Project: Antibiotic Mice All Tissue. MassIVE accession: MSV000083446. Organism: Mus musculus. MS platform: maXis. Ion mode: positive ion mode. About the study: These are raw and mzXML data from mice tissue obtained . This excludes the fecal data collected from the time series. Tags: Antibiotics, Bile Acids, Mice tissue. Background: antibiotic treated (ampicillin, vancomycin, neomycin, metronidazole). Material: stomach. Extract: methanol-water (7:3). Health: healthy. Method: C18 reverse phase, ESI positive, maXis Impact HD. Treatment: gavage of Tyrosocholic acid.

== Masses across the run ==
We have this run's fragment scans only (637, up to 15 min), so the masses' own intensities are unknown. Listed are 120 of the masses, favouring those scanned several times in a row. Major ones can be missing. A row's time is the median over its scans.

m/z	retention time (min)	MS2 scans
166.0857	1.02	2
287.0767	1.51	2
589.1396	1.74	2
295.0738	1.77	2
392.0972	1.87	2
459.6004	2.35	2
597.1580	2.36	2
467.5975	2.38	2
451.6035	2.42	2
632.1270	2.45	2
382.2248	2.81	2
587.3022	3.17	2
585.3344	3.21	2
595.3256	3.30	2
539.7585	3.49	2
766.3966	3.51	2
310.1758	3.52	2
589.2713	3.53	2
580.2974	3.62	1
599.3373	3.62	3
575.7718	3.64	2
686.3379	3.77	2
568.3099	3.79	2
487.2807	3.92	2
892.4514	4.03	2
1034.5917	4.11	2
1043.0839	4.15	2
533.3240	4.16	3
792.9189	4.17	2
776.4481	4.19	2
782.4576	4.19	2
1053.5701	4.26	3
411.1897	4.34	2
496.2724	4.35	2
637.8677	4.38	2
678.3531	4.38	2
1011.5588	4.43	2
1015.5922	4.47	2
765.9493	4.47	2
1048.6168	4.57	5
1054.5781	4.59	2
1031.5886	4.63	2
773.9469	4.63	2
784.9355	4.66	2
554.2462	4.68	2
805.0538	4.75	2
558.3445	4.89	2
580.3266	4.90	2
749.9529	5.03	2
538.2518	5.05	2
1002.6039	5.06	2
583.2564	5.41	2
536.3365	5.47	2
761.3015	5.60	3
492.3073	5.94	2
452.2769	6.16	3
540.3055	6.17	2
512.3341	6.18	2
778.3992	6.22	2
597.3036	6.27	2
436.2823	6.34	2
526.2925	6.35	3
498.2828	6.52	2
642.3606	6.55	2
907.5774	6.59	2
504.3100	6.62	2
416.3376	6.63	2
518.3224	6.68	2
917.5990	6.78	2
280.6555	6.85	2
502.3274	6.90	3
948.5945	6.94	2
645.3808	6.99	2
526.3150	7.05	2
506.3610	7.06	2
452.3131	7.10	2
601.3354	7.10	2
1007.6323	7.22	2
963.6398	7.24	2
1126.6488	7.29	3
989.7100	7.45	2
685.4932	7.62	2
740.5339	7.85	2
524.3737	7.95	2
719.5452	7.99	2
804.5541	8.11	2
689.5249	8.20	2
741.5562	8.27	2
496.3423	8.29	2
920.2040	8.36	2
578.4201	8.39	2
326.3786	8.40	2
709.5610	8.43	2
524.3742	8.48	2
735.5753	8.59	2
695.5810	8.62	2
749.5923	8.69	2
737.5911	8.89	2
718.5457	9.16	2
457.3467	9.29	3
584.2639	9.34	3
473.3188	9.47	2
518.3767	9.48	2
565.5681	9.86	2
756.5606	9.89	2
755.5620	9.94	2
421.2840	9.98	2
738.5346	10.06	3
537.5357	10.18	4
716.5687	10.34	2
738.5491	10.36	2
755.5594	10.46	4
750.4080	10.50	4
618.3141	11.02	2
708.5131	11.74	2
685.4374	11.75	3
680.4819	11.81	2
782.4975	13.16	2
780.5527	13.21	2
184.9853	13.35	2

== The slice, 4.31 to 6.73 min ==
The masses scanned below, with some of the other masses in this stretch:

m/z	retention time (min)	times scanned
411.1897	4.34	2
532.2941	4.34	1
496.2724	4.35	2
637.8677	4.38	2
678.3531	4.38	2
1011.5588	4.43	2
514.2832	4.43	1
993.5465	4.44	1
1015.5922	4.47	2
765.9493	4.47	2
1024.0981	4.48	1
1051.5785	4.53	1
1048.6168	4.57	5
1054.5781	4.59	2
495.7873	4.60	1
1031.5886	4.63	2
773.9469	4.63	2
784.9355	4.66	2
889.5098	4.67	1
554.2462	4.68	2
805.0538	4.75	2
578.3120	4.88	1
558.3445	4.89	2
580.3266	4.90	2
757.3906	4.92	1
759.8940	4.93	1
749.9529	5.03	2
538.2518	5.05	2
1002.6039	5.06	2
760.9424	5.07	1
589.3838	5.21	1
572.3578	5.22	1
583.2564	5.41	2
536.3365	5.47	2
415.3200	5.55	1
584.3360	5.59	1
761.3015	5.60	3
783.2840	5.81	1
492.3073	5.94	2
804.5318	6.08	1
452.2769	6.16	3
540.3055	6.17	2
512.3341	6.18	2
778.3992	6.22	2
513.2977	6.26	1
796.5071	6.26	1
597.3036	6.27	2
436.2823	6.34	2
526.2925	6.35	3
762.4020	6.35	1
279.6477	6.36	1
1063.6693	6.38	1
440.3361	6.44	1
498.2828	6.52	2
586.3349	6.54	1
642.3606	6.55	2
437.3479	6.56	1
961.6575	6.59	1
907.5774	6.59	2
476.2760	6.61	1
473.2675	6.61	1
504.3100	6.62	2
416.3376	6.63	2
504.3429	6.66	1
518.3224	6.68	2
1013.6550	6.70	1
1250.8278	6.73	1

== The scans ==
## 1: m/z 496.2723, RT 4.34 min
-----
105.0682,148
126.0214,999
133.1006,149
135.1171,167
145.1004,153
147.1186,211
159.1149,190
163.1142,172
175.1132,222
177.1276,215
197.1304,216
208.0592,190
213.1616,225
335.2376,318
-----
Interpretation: Composition C26H42NO6S+; not identified further. A better scan would help confirm this.
Assigned peaks: 208.0592 C10H10NO4+; 177.1276 C12H17O+; 163.1142 C8H19OS+; 145.1004 C11H13+; 135.1171 C10H15+; 133.1006 C10H13+; 126.0214 C2H8NO3S+

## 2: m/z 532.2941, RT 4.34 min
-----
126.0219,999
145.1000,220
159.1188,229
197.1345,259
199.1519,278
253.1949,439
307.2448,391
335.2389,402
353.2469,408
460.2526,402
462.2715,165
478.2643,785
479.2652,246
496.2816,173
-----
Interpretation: Likely formula C26H45NO8S ([M+H]+, ion C26H46NO8S+). Class: Steroids and steroid derivatives.
Assigned peaks: 478.2643 C26H40NO5S+ loss of 3 H2O; 460.2526 C26H38NO4S+; 353.2469 C24H33O2+; 335.2389 C21H35OS+; 307.2448 C20H35S+; 253.1949 C19H25+; 199.1519 C12H23S+; 197.1345 C12H21S+; 145.1000 C11H13+; 126.0219 C2H8NO3S+
Ranked candidates for C26H45NO8S [M+H]+: CC(CC(O)C(=O)NCCS(=O)(=O)O)C1CCC2C3C(O)CC4CC(O)CCC4(C)C3CC(O)C12C (0.45); CC(CC(O)C(=O)NCCS(=O)(=O)O)C1CC(O)C2C3C(O)CC4CC(O)CCC4(C)C3CCC12C (0.07); other (0.48)

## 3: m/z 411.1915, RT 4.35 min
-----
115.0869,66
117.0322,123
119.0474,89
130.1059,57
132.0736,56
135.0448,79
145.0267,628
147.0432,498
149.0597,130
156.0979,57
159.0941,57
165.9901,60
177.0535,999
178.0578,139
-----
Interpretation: Likely COc1cc(C=CC(=O)NCCCCNC(=O)C=Cc2ccc(O)cc2)ccc1O (C23H26N2O5, [M+H]+). Class: Cinnamic acids and derivatives.
Assigned peaks: 177.0535 C10H9O3+ feruloyl acylium; 149.0597 C9H9O2+; 147.0432 C9H7O2+ coumaroyl acylium; 135.0448 C8H7O2+; 115.0869 C5H11N2O+
Ranked candidates for C23H26N2O5 [M+H]+: COc1cc(C=CC(=O)NCCCCNC(=O)C=Cc2ccc(O)cc2)ccc1O (0.77); other (0.23)

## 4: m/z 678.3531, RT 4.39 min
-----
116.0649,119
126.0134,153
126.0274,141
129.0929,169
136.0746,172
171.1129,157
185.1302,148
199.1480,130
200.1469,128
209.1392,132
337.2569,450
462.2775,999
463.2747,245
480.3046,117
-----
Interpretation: Tentative composition C32H56NO12S+. A better scan would help confirm this.
Assigned peaks: 462.2775 C27H42O4S+•; 209.1392 C9H21O5+; 200.1469 C11H22NS+; 199.1480 C15H19+; 136.0746 C8H10NO+; 126.0134 C6H6OS+•
Ranked candidates for C32H55NO12S [M+H]+: CC(CCC(=O)NCCS(=O)(=O)O)C1CCC2C3C(O)CC4CC(OC5OC(CO)C(O)C(O)C5O)CCC4(C)C3CC(O)C12C (0.34); other (0.66)

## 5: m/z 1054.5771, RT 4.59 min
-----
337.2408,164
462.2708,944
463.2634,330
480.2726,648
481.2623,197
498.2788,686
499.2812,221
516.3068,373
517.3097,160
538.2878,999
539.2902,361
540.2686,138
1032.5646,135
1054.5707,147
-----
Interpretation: Composition C52H90N2NaO14S2+; not identified further. The selected precursor is its M+1 isotope peak.

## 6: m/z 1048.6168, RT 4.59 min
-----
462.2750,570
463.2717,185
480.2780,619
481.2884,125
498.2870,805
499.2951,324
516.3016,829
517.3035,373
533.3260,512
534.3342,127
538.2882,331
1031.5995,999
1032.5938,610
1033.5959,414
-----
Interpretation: Composition C52H94N3O14S2+; not identified further. This ion alone may not settle the call.
Assigned peaks: 1033.5959 C51H91N3O14S2+•; 1032.5938 C52H92N2O14S2+•

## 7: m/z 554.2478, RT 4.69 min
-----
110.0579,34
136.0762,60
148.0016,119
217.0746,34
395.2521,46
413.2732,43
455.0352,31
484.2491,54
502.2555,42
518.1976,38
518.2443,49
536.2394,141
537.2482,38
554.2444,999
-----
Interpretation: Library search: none. Candidate ion formulas, none certain: C25H42NNaO9P+, score 0.37. By mass alone: 136.0762 C8H10NO+. Commonly read as 136.0762 (tyrosine immonium), though other structures fit.

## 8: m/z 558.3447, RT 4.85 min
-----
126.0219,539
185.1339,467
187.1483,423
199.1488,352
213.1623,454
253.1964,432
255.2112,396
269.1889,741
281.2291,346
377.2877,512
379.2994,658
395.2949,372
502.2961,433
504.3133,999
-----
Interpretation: Likely formula C29H51NO7S ([M+H]+, ion C29H52NO7S+).
Assigned peaks: 504.3133 C29H46NO4S+ loss of 3 H2O; 379.2994 C27H39O+; 281.2291 C18H33S+; 269.1889 C19H25O+; 255.2112 C19H27+; 253.1964 C16H29S+; 213.1623 C16H21+; 199.1488 C15H19+; 187.1483 C14H19+; 126.0219 C2H8NO3S+
Ranked candidates for C29H51NO7S [M+H]+: CC(CCCC(C)C1CCC2C3C(O)CC4CC(O)CC(O)C4(C)C3CCC12C)C(=O)NCCS(=O)(=O)O (0.08); CC(CCCC(C)C1CCC2C3C(O)CC4CC(O)CCC4(C)C3CC(O)C12C)C(=O)NCCS(=O)(=O)O (0.04); other (0.88)

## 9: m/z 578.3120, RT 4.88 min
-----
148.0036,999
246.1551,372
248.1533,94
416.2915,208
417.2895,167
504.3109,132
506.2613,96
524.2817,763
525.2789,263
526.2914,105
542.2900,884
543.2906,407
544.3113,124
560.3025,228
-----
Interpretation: Tentative composition C29H49NNaO7S+.
Assigned peaks: 560.3025 C29H47NNaO6S+ loss of H2O; 504.3109 C27H47NNaO4S+ loss of C2H2O3

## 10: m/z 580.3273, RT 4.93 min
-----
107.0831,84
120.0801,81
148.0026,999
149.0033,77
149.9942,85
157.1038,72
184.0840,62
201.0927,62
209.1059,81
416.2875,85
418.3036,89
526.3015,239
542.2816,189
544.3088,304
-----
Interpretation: Elutes with scan 8, and together they fit one molecule, C29H51NO7S, as [M+H]+ there and [M+Na]+ here. Tentatively CC(CCCC(C)C1CCC2C3C(O)CC4CC(O)CC(O)C4(C)C3CCC12C)C(=O)NCCS(=O)(=O)O or a related isomer (C29H51NO7S, [M+Na]+). Class: Steroids and steroid derivatives.
Assigned peaks: 157.1038 C9H17S+; 120.0801 C8H10N+
Ranked candidates for C29H51NO7S [M+Na]+: CC(CCCC(C)C1CCC2C3C(O)CC4CC(O)CC(O)C4(C)C3CCC12C)C(=O)NCCS(=O)(=O)O (0.20); CC(CCCC(C)C1CCC2C3C(O)CC4CC(O)CCC4(C)C3CC(O)C12C)C(=O)NCCS(=O)(=O)O (0.08); CC(CCCC(C)C1CCC2C3CC(O)C4(O)CC(O)CCC4(C)C3CCC12C)C(=O)NCCS(=O)(=O)O (in silico) (0.03); other (0.69)

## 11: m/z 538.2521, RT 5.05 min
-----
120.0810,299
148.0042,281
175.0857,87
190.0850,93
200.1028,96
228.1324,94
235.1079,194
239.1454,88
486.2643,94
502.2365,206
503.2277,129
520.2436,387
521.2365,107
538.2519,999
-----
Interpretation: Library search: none. No formula scored well. By mass alone: 120.0810 C8H10N+. Commonly read as 120.0810 (phenylalanine immonium), though other structures fit.

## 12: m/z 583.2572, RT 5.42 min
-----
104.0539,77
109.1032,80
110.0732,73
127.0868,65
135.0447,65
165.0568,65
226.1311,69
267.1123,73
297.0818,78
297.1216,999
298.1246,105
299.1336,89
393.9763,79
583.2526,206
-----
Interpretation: Likely formula C33H34N4O6 ([M+H]+, ion C33H35N4O6+).
Assigned peaks: 583.2526 C33H35N4O6+ precursor; 299.1336 C12H19N4O5+; 297.1216 C17H17N2O3+; 297.0818 C11H13N4O6+; 267.1123 C16H15N2O2+; 135.0447 C8H7O2+; 127.0868 C6H11N2O+
Ranked candidates for C33H34N4O6 [M+H]+: C=CC1=C(C)C(=O)NC1=Cc1[nH]c(Cc2[nH]c3c(c2CCC(=O)O)C(C)C2=C(C=C)C(=O)NC2=C3)c(CCC(=O)O)c1C (0.16); COc1cn2c(c(Cc3c4n(cc(OC)c3=O)-c3c(ccnc3CC(C)C)C4O)c1=O)C(=O)c1ccnc(CC(C)C)c1-2 (in silico) (0.09); other (0.75)

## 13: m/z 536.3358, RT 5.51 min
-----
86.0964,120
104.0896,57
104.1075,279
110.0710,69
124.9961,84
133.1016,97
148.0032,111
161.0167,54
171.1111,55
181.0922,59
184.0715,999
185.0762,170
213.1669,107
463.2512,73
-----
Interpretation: Tentatively the lipid PC 18:1 (C26H50NO8P, [M+H]+).
Assigned peaks: 133.1016 C10H13+; 104.1075 C5H14NO+; 86.0964 C5H12N+

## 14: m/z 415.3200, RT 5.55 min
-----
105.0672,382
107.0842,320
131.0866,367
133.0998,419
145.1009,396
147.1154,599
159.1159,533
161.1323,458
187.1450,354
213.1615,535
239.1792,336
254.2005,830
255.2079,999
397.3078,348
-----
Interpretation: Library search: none. No formula scored well. Precursor loses H2O to 397.3078. By mass alone: 161.1323 C12H17+, 159.1159 C12H15+, 145.1009 C11H13+.

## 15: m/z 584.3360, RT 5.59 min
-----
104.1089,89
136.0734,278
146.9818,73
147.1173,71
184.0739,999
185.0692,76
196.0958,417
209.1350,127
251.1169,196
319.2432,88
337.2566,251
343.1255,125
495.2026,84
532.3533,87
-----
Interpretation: Tentative composition C30H51NO8P+. Class: Glycerophospholipids.
Assigned peaks: 319.2432 C24H31+; 196.0958 C10H14NO3+; 184.0739 C5H15NO4P+; 147.1173 C11H15+

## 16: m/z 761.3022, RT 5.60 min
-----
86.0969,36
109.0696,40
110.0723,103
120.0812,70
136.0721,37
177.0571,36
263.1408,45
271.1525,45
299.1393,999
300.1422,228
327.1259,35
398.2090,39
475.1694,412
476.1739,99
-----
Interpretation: Tentatively Bilirubin glucuronide, C=CC1=C(C)C(=Cc2[nH]c(Cc3[nH]c(C=C4NC(=O)C(C)=C4C=C)c(C)c3CCC(=O)O)c(CCC(=O)OC3OC(C(=O)O)C(O)C(O)C3O)c2C)NC1=O or a related isomer (C39H44N4O12, [M+H]+). Class: Tetrapyrroles and derivatives.
Assigned peaks: 475.1694 C23H27N2O9+; 299.1393 C17H19N2O3+; 271.1525 C14H23O5+; 120.0812 C8H10N+
Ranked candidates for C39H44N4O12 [M+H]+: Bilirubin glucuronide, C=CC1=C(C)C(=Cc2[nH]c(Cc3[nH]c(C=C4NC(=O)C(C)=C4C=C)c(C)c3CCC(=O)O)c(CCC(=O)OC3OC(C(=O)O)C(O)C(O)C3O)c2C)NC1=O (0.23); mono(glucosyluronic acid)bilirubin, C=CC1=C(C)C(=Cc2[nH]c(Cc3[nH]c(C=C4NC(=O)C(C)=C4C=C)c(C)c3CCC(=O)OC3OC(C(=O)O)C(O)C(O)C3O)c(CCC(=O)O)c2C)NC1=O (0.21); C=CC1=C(C)C(=Cc2[nH]c(Cc3[nH]c(C=C4NC(=O)C(C)=C4C=C)c(C)c3CCC(=O)O)c(CCC(=O)OC3C(O)C(O)OC(C(=O)O)C3O)c2C)NC1=O (0.03); C=CC1=C(C)C(=Cc2[nH]c(Cc3[nH]c(C=C4NC(=O)C(C)=C4C=C)c(C)c3CCC(=O)O)c(CCC(=O)OC3C(O)OC(C(=O)O)C(O)C3O)c2C)NC1=O (0.03); other (0.50)

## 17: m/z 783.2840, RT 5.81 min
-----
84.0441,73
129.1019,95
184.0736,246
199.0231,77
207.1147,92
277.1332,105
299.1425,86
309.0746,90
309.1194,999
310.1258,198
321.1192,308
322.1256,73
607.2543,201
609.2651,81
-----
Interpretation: Likely formula C39H44N4O12 ([M+Na]+, ion C39H44N4NaO12+). This ion alone may not settle the call.
Assigned peaks: 277.1332 C18H17N2O+; 129.1019 C6H13N2O+; 84.0441 C4H6NO+

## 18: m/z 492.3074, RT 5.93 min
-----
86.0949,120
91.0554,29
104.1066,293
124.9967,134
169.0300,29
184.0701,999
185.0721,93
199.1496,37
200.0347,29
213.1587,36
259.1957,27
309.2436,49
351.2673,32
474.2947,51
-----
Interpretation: Composition C24H47NO7P+; not identified further. A better scan would help confirm this.

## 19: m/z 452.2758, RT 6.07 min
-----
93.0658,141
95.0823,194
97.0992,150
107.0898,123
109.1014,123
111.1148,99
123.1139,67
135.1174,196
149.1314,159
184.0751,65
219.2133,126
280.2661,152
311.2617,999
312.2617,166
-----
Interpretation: Tentative composition C21H43NO7P+. Much of the strong signal is not assigned to this ion.

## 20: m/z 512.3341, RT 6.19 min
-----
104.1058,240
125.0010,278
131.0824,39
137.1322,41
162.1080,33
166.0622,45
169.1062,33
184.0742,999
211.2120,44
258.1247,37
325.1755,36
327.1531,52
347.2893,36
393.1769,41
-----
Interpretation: Tentatively the lipid LPC 16:0;O (C24H50NO8P, [M+H]+).
Assigned peaks: 166.0622 C5H13NO3P+; 137.1322 C10H17+; 104.1058 C5H14NO+

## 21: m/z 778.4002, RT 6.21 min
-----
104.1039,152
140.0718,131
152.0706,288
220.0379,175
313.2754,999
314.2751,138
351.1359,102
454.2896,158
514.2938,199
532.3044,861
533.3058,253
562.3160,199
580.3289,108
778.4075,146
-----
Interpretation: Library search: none. No formula scored well. By mass alone: 152.0706 C8H10NO2+.

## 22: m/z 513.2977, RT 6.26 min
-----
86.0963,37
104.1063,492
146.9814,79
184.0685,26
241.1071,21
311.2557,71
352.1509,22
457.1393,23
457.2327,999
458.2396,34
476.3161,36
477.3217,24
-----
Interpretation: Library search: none. No formula scored well. Precursor loses C4H8 to 457.2327. By mass alone: 104.1063 C5H14NO+. Commonly read as 104.1063 (choline), though other structures fit.

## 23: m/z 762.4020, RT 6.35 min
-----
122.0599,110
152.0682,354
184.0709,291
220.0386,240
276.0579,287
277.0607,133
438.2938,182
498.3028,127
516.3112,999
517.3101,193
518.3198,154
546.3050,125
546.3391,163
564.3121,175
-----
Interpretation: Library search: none. No formula scored well. Precursor loses C12H20O10 to 438.2938.

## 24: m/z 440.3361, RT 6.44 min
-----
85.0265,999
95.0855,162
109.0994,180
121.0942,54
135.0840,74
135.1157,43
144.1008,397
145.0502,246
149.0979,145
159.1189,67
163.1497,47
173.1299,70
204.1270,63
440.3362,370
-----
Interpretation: Composition C25H46NO5+; not identified further. A better scan would help confirm this. Much of the strong signal is not assigned to this ion.

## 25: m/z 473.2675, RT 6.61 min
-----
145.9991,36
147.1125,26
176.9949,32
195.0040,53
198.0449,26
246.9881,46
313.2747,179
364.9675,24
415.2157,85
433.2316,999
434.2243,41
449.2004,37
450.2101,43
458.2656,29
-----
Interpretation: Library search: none. Candidate ion formulas, none certain: C24H42O7P+, score 0.14.

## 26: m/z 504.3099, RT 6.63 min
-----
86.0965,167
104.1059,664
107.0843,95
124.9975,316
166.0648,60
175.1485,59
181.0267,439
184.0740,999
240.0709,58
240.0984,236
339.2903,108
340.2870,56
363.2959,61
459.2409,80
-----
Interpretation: Tentative composition C25H47NO7P+. A better scan would help confirm this.
Assigned peaks: 339.2903 C21H39O3+; 240.0984 C8H19NO5P+; 184.0740 C5H15NO4P+; 181.0267 C5H10O5P+; 175.1485 C13H19+; 166.0648 C12H8N+; 104.1059 C5H14NO+; 86.0965 C5H12N+

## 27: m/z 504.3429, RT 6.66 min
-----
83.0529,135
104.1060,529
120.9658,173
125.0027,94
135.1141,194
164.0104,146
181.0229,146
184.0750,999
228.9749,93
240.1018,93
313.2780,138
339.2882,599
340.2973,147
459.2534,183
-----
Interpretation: Likely formula C26H50NO6P ([M+H]+, ion C26H51NO6P+). Class: Glycerophospholipids. A better scan would help confirm this.
Assigned peaks: 339.2882 C21H39O3+; 184.0750 C12H10NO+; 164.0104 C4H7NO4P+; 104.1060 C5H14NO+

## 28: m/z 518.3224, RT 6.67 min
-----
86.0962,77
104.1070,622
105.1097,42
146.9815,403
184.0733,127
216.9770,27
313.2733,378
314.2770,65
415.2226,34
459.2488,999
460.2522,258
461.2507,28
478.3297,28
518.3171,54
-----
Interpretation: Level 3: C24H50NO7P | [M+Na]+ | LPC 16:0 or isomer. Branching and the place of the chain on the backbone are not determined.
Assigned peaks: 518.3171 C24H50NNaO7P+ precursor; 459.2488 C21H41NaO7P+ loss of C3H9N; 415.2226 C19H37NaO6P+; 313.2733 C19H37O3+; 146.9815 C2H5NaO4P+; 104.1070 C5H14NO+; 86.0962 C5H12N+

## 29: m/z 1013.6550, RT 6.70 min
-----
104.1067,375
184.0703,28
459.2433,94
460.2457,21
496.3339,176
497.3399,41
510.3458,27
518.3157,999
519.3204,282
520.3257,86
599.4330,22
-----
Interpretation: Comes out with scan 28, and together they fit one molecule, C24H50NO7P, as [M+Na]+ there and [2M+Na]+ here. The ion is then C48H100N2NaO14P2+.

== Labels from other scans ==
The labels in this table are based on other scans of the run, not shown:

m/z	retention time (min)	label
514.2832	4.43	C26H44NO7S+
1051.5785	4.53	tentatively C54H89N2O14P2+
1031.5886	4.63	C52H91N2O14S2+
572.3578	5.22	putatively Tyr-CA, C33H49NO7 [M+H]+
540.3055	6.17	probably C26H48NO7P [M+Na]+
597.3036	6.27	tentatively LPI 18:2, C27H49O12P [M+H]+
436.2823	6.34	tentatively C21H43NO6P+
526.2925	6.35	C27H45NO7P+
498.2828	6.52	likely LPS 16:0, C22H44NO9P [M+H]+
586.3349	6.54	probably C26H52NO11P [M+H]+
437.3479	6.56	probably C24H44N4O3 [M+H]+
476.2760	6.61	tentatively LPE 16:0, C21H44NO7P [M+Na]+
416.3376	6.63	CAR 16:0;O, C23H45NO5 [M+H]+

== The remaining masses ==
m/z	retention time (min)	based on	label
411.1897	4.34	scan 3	likely COc1cc(C=CC(=O)NCCCCNC(=O)C=Cc2ccc(O)cc2)ccc1O, C23H26N2O5 [M+H]+
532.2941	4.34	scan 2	probably C26H45NO8S [M+H]+
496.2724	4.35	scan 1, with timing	probably [M+H-2H2O]+ of the molecule that gives 532.2941 (C26H45NO8S)
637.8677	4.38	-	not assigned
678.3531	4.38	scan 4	tentatively C32H56NO12S+
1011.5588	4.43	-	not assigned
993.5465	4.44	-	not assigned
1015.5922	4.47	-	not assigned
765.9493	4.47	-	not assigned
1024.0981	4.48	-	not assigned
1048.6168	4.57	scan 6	probably C52H94N3O14S2+
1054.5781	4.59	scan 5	perhaps an isotope peak of C52H90N2NaO14S2+
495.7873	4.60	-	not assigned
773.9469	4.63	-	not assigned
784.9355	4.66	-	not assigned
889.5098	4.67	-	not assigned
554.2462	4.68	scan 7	not assigned
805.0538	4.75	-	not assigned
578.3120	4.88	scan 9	tentatively C29H49NNaO7S+
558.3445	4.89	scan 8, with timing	probably [M+H]+ of the molecule that gives 580.3266 (C29H51NO7S)
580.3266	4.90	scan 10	tentatively CC(CCCC(C)C1CCC2C3C(O)CC4CC(O)CC(O)C4(C)C3CCC12C)C(=O)NCCS(=O)(=O)O or an isomer, C29H51NO7S [M+Na]+
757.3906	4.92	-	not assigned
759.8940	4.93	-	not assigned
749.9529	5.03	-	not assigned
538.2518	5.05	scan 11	not assigned
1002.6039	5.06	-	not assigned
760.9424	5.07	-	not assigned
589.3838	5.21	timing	probably [M+NH4]+ of the molecule that gives 572.3578 (putatively Tyr-CA)
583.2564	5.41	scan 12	probably C33H34N4O6 [M+H]+
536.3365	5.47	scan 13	tentatively PC 18:1, C26H50NO8P [M+H]+
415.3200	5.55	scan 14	not assigned
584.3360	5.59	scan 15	tentatively C30H51NO8P+
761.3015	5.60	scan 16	tentatively Bilirubin glucuronide or an isomer, C39H44N4O12 [M+H]+
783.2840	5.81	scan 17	probably C39H44N4O12 [M+Na]+
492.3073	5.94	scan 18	probably C24H47NO7P+
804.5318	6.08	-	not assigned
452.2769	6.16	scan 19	tentatively C21H43NO7P+ (the spectrum may be mixed)
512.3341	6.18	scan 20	tentatively LPC 16:0;O, C24H50NO8P [M+H]+
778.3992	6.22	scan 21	not assigned
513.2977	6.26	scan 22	not assigned
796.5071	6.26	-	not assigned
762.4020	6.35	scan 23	not assigned
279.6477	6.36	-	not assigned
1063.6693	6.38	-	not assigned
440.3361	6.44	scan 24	probably C25H46NO5+ (the spectrum may be mixed)
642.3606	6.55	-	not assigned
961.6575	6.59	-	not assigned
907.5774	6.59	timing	probably [2M+H]+ of the molecule that gives 476.2760 (tentatively LPE 16:0)
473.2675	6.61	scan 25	not assigned
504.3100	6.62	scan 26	tentatively C25H47NO7P+
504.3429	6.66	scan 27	probably C26H50NO6P [M+H]+
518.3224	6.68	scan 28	tentatively LPC 16:0 or an isomer, C24H50NO7P [M+Na]+
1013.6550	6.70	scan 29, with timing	probably [2M+Na]+ of the molecule that gives 518.3224 (tentatively LPC 16:0 or an isomer)
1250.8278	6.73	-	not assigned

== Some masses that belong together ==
- At 4.34 min, 2 masses probably come from one molecule, C26H45NO8S: 532.2941 [M+H]+ and 496.2724 [M+H-2H2O]+.
- At 4.90 min, 2 masses probably come from one molecule, tentatively CC(CCCC(C)C1CCC2C3C(O)CC4CC(O)CC(O)C4(C)C3CCC12C)C(=O)NCCS(=O)(=O)O or an isomer (C29H51NO7S): 580.3266 [M+Na]+ and 558.3445 [M+H]+.
- At 5.22 min, 2 masses probably come from one molecule, putatively Tyr-CA (C33H49NO7): 572.3578 [M+H]+ and 589.3838 [M+NH4]+.
- At 6.61 min, 2 masses probably come from one molecule, tentatively LPE 16:0 (C21H44NO7P): 476.2760 [M+Na]+ and 907.5774 [2M+H]+.
- At 6.68 min, 2 masses probably come from one molecule, tentatively LPC 16:0 or an isomer (C24H50NO7P): 518.3224 [M+Na]+ and 1013.6550 [2M+Na]+.